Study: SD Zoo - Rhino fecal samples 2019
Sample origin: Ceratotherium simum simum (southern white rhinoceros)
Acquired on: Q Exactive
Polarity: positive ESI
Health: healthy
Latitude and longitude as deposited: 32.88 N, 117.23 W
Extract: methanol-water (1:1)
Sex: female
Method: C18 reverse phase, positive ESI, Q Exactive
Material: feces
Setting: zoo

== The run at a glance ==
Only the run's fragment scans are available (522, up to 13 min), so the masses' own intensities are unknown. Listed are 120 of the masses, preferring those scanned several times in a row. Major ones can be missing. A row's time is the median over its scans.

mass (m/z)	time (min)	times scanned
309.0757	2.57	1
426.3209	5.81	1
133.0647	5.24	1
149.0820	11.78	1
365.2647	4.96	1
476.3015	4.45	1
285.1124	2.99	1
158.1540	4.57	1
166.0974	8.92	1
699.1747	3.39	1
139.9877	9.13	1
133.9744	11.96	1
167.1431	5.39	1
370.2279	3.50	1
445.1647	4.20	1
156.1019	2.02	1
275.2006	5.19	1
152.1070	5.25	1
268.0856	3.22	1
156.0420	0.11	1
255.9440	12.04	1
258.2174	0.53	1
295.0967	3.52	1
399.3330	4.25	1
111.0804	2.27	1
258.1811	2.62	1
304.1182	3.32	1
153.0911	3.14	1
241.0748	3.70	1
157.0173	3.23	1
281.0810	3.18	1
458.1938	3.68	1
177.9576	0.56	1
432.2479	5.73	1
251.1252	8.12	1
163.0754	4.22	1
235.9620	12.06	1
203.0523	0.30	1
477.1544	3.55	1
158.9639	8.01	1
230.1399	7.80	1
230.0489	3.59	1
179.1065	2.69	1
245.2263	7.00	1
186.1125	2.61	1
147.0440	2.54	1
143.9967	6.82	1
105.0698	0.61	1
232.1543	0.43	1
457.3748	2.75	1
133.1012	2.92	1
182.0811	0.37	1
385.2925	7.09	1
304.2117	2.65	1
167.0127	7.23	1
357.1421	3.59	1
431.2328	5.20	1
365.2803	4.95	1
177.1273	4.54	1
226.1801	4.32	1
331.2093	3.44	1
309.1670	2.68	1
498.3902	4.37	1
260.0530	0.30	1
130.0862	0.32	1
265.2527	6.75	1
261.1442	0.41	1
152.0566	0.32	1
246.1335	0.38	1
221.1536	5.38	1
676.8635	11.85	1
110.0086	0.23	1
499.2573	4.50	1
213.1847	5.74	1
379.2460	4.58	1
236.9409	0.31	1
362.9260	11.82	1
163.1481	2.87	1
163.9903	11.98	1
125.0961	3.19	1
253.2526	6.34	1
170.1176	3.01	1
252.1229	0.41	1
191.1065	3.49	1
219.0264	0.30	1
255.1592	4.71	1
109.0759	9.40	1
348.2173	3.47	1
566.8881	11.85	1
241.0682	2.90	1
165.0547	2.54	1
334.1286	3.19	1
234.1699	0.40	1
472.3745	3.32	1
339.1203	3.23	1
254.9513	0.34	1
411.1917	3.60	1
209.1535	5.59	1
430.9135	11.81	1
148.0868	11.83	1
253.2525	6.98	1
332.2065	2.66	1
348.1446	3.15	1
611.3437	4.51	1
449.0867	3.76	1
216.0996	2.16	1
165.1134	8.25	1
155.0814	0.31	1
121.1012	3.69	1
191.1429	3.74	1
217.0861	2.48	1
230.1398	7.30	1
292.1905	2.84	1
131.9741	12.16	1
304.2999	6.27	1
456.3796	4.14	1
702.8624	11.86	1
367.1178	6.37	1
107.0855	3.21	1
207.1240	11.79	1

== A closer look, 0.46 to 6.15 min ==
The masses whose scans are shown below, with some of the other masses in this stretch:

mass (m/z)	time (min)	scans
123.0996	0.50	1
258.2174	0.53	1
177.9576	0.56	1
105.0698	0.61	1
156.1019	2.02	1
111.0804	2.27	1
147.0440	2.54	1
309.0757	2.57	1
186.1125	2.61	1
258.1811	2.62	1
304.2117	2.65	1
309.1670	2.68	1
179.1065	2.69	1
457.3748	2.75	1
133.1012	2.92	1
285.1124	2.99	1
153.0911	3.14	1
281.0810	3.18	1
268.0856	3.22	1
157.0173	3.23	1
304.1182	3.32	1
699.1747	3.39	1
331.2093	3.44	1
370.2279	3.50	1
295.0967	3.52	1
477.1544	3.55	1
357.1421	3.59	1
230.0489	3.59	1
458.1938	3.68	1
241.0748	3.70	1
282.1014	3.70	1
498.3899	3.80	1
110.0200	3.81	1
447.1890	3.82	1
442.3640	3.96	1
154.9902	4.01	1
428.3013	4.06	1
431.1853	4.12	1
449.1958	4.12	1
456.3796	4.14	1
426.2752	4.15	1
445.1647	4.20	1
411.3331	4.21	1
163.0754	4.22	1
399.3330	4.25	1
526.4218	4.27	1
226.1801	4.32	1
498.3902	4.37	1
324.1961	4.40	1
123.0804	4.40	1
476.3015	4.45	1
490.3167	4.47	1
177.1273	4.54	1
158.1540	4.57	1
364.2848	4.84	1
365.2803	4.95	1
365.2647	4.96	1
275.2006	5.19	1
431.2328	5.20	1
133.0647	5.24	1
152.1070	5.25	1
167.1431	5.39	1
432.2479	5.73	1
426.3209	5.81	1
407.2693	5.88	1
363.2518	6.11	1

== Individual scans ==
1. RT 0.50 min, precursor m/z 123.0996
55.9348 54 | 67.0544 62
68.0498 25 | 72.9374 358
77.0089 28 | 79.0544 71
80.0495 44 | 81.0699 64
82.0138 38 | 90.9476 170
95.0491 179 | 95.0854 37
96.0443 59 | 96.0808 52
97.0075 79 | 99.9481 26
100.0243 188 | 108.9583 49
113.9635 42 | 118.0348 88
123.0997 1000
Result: Not annotated.

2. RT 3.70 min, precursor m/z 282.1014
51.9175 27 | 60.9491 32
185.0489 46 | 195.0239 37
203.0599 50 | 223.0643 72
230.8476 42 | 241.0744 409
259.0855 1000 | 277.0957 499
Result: Reads as metal adduct ion. Confidence 0.75.

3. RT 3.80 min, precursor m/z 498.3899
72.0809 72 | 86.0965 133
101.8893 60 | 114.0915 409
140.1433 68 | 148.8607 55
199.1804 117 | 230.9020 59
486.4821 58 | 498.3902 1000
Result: Ion formula probably C27H52N3O5+. This scan alone may not settle the call. Confidence 0.69.
Fragment ions:
  72.0809: C4H10N+
  86.0965: C5H12N+
  114.0915: C6H12NO+
  140.1433: C9H18N+
  199.1804: C11H23N2O+
  498.3902: precursor

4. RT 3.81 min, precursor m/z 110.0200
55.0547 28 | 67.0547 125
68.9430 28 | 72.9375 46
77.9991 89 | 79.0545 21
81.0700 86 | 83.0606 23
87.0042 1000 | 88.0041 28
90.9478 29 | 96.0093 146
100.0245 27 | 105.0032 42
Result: Reads as inorganic or metal-containing ion. This scan alone may not settle the call. Confidence 0.90.

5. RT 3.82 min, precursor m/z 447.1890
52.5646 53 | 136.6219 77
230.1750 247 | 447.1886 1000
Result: Ion formula probably C24H28N2NaO5+. This scan alone may not settle the call.

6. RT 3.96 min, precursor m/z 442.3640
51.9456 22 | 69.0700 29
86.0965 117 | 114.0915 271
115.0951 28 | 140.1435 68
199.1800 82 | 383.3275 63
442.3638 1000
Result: Ion C24H48N3O4+, likely [M+H]+ of C24H47N3O4; structure open. Confidence 0.91. Likely class: Fatty Acyls. This scan alone may not settle the call.
Fragment ions:
  69.0700: C5H9+
  86.0965: C5H12N+
  114.0915: C6H12NO+
  140.1435: C9H18N+
  199.1800: C11H23N2O+
  383.3275: C22H43N2O3+ (C2H5NO lost)
  442.3638: precursor
Ranked candidates for C24H47N3O4 [M+H]+:
  CC(=O)NCCCCNCCCCNC(=O)CCCCCCCCCCCCC(=O)O (in silico) (0.13)
  not listed (0.87)

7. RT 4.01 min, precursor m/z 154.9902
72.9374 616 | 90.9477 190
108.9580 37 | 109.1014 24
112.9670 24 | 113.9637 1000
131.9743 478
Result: Reads as inorganic or metal-containing ion. Confidence 0.80.

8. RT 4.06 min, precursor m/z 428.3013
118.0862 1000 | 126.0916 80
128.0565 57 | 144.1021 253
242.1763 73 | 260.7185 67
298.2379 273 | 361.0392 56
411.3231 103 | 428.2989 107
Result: Ion formula probably C23H42NO6+. This scan alone may not settle the call. Confidence 0.76.
Fragment ions:
  118.0862: C5H12NO2+
  126.0916: C7H12NO+
  144.1021: C7H14NO2+
  298.2379: C17H32NO3+ (C6H10O3 lost)
  428.2989: precursor

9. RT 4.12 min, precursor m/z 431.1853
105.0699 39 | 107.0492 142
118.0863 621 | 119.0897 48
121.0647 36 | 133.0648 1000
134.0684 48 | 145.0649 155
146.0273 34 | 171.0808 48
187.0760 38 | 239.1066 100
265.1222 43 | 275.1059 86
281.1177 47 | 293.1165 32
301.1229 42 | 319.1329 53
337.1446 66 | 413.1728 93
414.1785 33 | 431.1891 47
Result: The ion is C27H27O5+. This scan alone may not settle the call. Confidence 0.92.
Fragment ions:
  107.0492: C7H7O+
  133.0648: C9H9O+
  145.0649: C10H9O+
  171.0808: C12H11O+
  239.1066: C16H15O2+ (C11H12O3 lost)
  265.1222: C18H17O2+ (C9H10O3 lost)
  275.1059: C19H15O2+ (C8H12O3 lost)
  281.1177: C18H17O3+ (C9H10O2 lost)
  301.1229: C21H17O2+ (C6H10O3 lost)
  319.1329: C21H19O3+ (C6H8O2 lost)
  337.1446: C21H21O4+ (C6H6O lost)
  431.1891: precursor

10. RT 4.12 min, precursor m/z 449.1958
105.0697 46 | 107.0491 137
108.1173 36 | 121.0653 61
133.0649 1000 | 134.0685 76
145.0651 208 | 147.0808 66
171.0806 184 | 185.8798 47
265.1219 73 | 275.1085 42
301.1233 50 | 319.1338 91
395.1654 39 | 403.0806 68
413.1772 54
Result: Ion C27H29O6+, likely [M+H]+ of C27H28O6; structure open. Confidence 0.89.
Fragment ions:
  105.0697: C8H9+
  107.0491: C7H7O+
  121.0653: C8H9O+
  133.0649: C9H9O+
  145.0651: C10H9O+
  147.0808: C10H11O+
  171.0806: C12H11O+
  265.1219: C18H17O2+ (C9H12O4 lost)
  301.1233: C21H17O2+ (C6H12O4 lost)
  319.1338: C21H19O3+ (C6H10O3 lost)

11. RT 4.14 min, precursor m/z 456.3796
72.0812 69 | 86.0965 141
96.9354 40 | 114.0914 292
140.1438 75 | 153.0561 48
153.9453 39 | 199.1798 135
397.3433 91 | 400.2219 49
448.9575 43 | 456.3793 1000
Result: Ion C25H50N3O4+, likely [M+H]+ of C25H49N3O4; structure open. Confidence 0.76.
Fragment ions:
  72.0812: C4H10N+
  86.0965: C5H12N+
  114.0914: C6H12NO+
  140.1438: C9H18N+
  199.1798: C11H23N2O+
  397.3433: C23H45N2O3+ (C2H5NO lost)
  456.3793: precursor
Ranked candidates for C25H49N3O4 [M+H]+:
  CC(=O)NCCCCNCCCCCNC(=O)CCCCCCCCCCCCC(=O)O (in silico) (0.21)
  not listed (0.79)

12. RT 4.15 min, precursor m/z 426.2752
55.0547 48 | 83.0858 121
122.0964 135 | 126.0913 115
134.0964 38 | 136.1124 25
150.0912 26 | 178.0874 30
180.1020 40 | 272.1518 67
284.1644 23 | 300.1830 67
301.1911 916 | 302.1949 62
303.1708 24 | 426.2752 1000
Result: Ion formula probably C25H36N3O3+. Confidence 0.69.
Fragment ions:
  55.0547: C4H7+
  83.0858: C6H11+
  122.0964: C8H12N+
  126.0913: C7H12NO+
  134.0964: C9H12N+
  180.1020: C10H14NO2+
  301.1911: C18H25N2O2+ (C7H11NO lost)
  426.2752: precursor

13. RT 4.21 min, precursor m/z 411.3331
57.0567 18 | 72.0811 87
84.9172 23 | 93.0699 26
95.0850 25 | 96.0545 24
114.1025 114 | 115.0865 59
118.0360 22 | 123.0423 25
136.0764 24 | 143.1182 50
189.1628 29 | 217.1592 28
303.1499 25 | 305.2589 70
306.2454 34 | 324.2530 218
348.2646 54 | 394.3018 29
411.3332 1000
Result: Ion C22H43N4O3+, likely [M+H]+ of C22H42N4O3; structure open. Confidence 0.71.
Fragment ions:
  72.0811: C4H10N+
  93.0699: C7H9+
  95.0850: C7H11+
  114.1025: C5H12N3+
  115.0865: C5H11N2O+
  123.0423: C5H5N3O+•
  136.0764: C8H10NO+
  143.1182: C7H15N2O+
  217.1592: C15H21O+
  305.2589: C19H33N2O+ (C3H10N2O2 lost)
  324.2530: C19H34NO3+ (C3H9N3 lost)
  348.2646: C20H34N3O2+
  411.3332: precursor

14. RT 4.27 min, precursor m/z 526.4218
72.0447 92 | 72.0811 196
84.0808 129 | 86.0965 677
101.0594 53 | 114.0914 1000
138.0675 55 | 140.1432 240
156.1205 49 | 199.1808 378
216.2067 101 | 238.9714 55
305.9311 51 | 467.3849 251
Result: Tentative formulas, best first: C29H56N3O5+, score 0.70. Top candidate: [M+H]+ of C29H55N3O5. If C29H56N3O5+: assigned ions: 467.3849 C27H51N2O4+, 216.2067 C11H26N3O+, 199.1808 C11H23N2O+, 140.1432 C9H18N+, 114.0914 C6H12NO+, 101.0594 C5H9O2+, 86.0965 C5H12N+, 84.0808 C5H10N+, 72.0811 C4H10N+, 72.0447 C3H6NO+.

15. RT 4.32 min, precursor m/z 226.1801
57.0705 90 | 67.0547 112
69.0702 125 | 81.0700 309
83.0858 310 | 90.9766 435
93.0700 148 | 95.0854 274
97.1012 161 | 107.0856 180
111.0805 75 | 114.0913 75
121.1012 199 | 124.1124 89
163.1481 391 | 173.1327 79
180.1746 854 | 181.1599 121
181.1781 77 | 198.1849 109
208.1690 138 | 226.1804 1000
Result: Ion formula probably C13H24NO2+. Confidence 0.88.
Fragment ions:
  57.0705: C4H9+ (C9H15NO2 lost)
  67.0547: C5H7+ (C8H17NO2 lost)
  69.0702: C5H9+ (C8H15NO2 lost)
  81.0700: C6H9+ (C7H15NO2 lost)
  83.0858: C6H11+ (C7H13NO2 lost)
  93.0700: C7H9+ (C6H15NO2 lost)
  95.0854: C7H11+ (C6H13NO2 lost)
  97.1012: C7H13+ (C6H11NO2 lost)
  107.0856: C8H11+ (C5H13NO2 lost)
  111.0805: C7H11O+ (C6H13NO lost)
  114.0913: C6H12NO+ (C7H12O lost)
  121.1012: C9H13+ (C4H11NO2 lost)
  124.1124: C8H14N+ (C5H10O2 lost)
  163.1481: C12H19+ (CH5NO2 lost)
  173.1327: C13H17+ (2 H2O + NH3 lost)
  180.1746: C12H22N+ (CH2O2 lost)
  198.1849: C12H24NO+ (CO lost)
  208.1690: C13H22NO+ (H2O lost)
  226.1804: precursor

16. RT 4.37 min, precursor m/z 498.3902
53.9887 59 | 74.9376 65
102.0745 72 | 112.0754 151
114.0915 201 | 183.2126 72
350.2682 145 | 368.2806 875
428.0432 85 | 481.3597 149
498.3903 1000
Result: Ion C27H52N3O5+, likely [M+H]+ of C27H51N3O5; structure open. This scan alone may not settle the call. Confidence 0.74.
Fragment ions:
  112.0754: C6H10NO+
  114.0915: C6H12NO+
  350.2682: C21H36NO3+ (C6H16N2O2 lost)
  368.2806: C21H38NO4+ (C6H14N2O lost)
  498.3903: precursor

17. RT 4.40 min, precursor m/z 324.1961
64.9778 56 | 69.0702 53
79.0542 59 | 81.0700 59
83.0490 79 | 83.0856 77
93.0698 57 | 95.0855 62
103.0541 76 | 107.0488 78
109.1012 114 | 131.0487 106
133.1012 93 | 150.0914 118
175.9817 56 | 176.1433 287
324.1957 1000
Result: The ion is C21H26NO2+. This scan alone may not settle the call. Confidence 0.95.
Fragment ions:
  69.0702: C5H9+
  79.0542: C6H7+
  81.0700: C6H9+
  83.0490: C5H7O+
  83.0856: C6H11+
  93.0698: C7H9+
  95.0855: C7H11+
  103.0541: C8H7+
  107.0488: C7H7O+
  109.1012: C8H13+
  131.0487: C9H7O+ (C12H19NO lost)
  133.1012: C10H13+ (C11H13NO2 lost)
  150.0914: C9H12NO+ (C12H14O lost)
  176.1433: C12H18N+ (C9H8O2 lost)
  324.1957: precursor

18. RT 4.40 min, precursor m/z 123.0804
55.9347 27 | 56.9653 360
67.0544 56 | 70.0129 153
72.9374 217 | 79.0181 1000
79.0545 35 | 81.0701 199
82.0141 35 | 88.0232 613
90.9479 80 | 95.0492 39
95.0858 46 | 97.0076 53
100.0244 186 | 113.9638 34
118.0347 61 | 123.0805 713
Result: Ion C8H11O+, likely [M+H]+ of C8H10O; structure open.

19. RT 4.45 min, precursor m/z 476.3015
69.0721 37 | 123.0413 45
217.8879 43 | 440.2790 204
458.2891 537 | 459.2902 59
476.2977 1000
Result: Tentative formulas, best first: C27H42NO6+, score 0.85. Top candidate: [M+H]+ of C27H41NO6. If C27H42NO6+: peaks explained: 458.2891 C27H40NO5+, 440.2790 C27H38NO4+.

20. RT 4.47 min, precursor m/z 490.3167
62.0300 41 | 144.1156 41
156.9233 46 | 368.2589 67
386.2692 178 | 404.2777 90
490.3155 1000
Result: Ion formula probably C28H44NO6+. Confidence 0.53.
Fragment ions:
  368.2589: C24H34NO2+ (C4H10O4 lost)
  386.2692: C24H36NO3+ (C4H8O3 lost)
  490.3155: precursor

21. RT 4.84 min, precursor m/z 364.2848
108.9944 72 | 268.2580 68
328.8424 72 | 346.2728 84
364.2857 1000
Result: Ion formula probably C22H38NO3+.

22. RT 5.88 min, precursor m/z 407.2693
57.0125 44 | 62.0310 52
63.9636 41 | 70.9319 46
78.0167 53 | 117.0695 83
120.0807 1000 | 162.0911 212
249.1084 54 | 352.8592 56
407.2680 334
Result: Ion formula probably C26H35N2O2+. Confidence 0.82.
Fragment ions:
  117.0695: C9H9+
  120.0807: C8H10N+
  162.0911: C10H12NO+
  407.2680: precursor
Ranked candidates for C26H34N2O2 [M+H]+:
  Cc1ccc(N(C(=O)CCNCc2ccccc2)C2CCOC3(CCCC3)C2)cc1 (0.17)
  CCC(C)=C(NC(OC)c1ccc2c(c1)CCN2)c1ccc(OC2CCCC2)cc1 (0.05)
  CC(=O)Nc1c(C)cc(C2(c3cc(C)c(NC(C)=O)c(C)c3)CCCCC2)cc1C (0.03)
  not listed (0.75)

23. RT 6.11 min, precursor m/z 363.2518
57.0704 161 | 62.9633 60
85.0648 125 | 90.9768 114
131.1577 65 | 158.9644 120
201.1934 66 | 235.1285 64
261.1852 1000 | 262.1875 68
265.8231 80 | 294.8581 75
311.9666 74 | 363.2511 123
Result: Small ions: 85.0648 C5H9O+, 57.0704 C4H9+. Tentative formulas, best first: C22H35O4+, score 0.27.

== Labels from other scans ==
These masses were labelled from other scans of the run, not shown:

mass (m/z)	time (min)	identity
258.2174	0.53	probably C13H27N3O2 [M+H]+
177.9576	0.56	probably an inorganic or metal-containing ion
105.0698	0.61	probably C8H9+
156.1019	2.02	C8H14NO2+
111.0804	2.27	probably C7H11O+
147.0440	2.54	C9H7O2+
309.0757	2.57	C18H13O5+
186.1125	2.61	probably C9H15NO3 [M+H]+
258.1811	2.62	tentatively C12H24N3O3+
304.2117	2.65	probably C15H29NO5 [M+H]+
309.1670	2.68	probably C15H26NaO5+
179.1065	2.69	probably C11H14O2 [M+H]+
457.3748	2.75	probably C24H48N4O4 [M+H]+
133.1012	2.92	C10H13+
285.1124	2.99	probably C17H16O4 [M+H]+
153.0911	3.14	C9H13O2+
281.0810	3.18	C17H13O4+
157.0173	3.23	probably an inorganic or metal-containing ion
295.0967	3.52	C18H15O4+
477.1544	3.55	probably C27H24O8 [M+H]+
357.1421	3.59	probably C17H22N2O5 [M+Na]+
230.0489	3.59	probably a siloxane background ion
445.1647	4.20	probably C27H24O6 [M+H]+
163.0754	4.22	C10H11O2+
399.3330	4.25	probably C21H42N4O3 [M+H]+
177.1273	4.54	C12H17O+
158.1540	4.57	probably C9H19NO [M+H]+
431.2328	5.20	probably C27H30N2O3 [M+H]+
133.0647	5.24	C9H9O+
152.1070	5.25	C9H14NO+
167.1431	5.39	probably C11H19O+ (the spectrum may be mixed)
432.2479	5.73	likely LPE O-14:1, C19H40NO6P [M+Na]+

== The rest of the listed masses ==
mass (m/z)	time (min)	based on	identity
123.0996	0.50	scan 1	unknown
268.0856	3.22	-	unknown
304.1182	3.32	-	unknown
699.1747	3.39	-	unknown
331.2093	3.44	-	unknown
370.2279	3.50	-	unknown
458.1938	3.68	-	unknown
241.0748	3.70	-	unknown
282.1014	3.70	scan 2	probably a metal adduct ion
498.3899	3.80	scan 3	tentatively C27H52N3O5+
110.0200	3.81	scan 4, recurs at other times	probably an inorganic or metal-containing ion (perhaps background, or a peak's tail)
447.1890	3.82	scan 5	tentatively C24H28N2NaO5+
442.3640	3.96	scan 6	probably C24H47N3O4 [M+H]+
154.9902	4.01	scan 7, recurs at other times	probably an inorganic or metal-containing ion (perhaps background, or a peak's tail)
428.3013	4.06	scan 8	tentatively C23H42NO6+
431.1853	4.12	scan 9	probably C27H27O5+
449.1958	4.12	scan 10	probably C27H28O6 [M+H]+
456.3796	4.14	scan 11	probably C25H49N3O4 [M+H]+
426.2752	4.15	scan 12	tentatively C25H36N3O3+
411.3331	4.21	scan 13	probably C22H42N4O3 [M+H]+
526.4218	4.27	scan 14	unknown
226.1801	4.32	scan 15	tentatively C13H24NO2+
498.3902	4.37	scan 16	probably C27H51N3O5 [M+H]+
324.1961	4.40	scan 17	probably C21H26NO2+
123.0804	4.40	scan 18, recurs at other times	probably C8H10O [M+H]+ (perhaps background, or a peak's tail)
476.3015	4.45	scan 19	unknown
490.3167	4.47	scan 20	tentatively C28H44NO6+
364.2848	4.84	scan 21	tentatively C22H38NO3+
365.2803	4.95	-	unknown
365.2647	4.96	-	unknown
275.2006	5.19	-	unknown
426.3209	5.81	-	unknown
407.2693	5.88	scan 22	tentatively C26H35N2O2+
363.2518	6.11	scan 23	unknown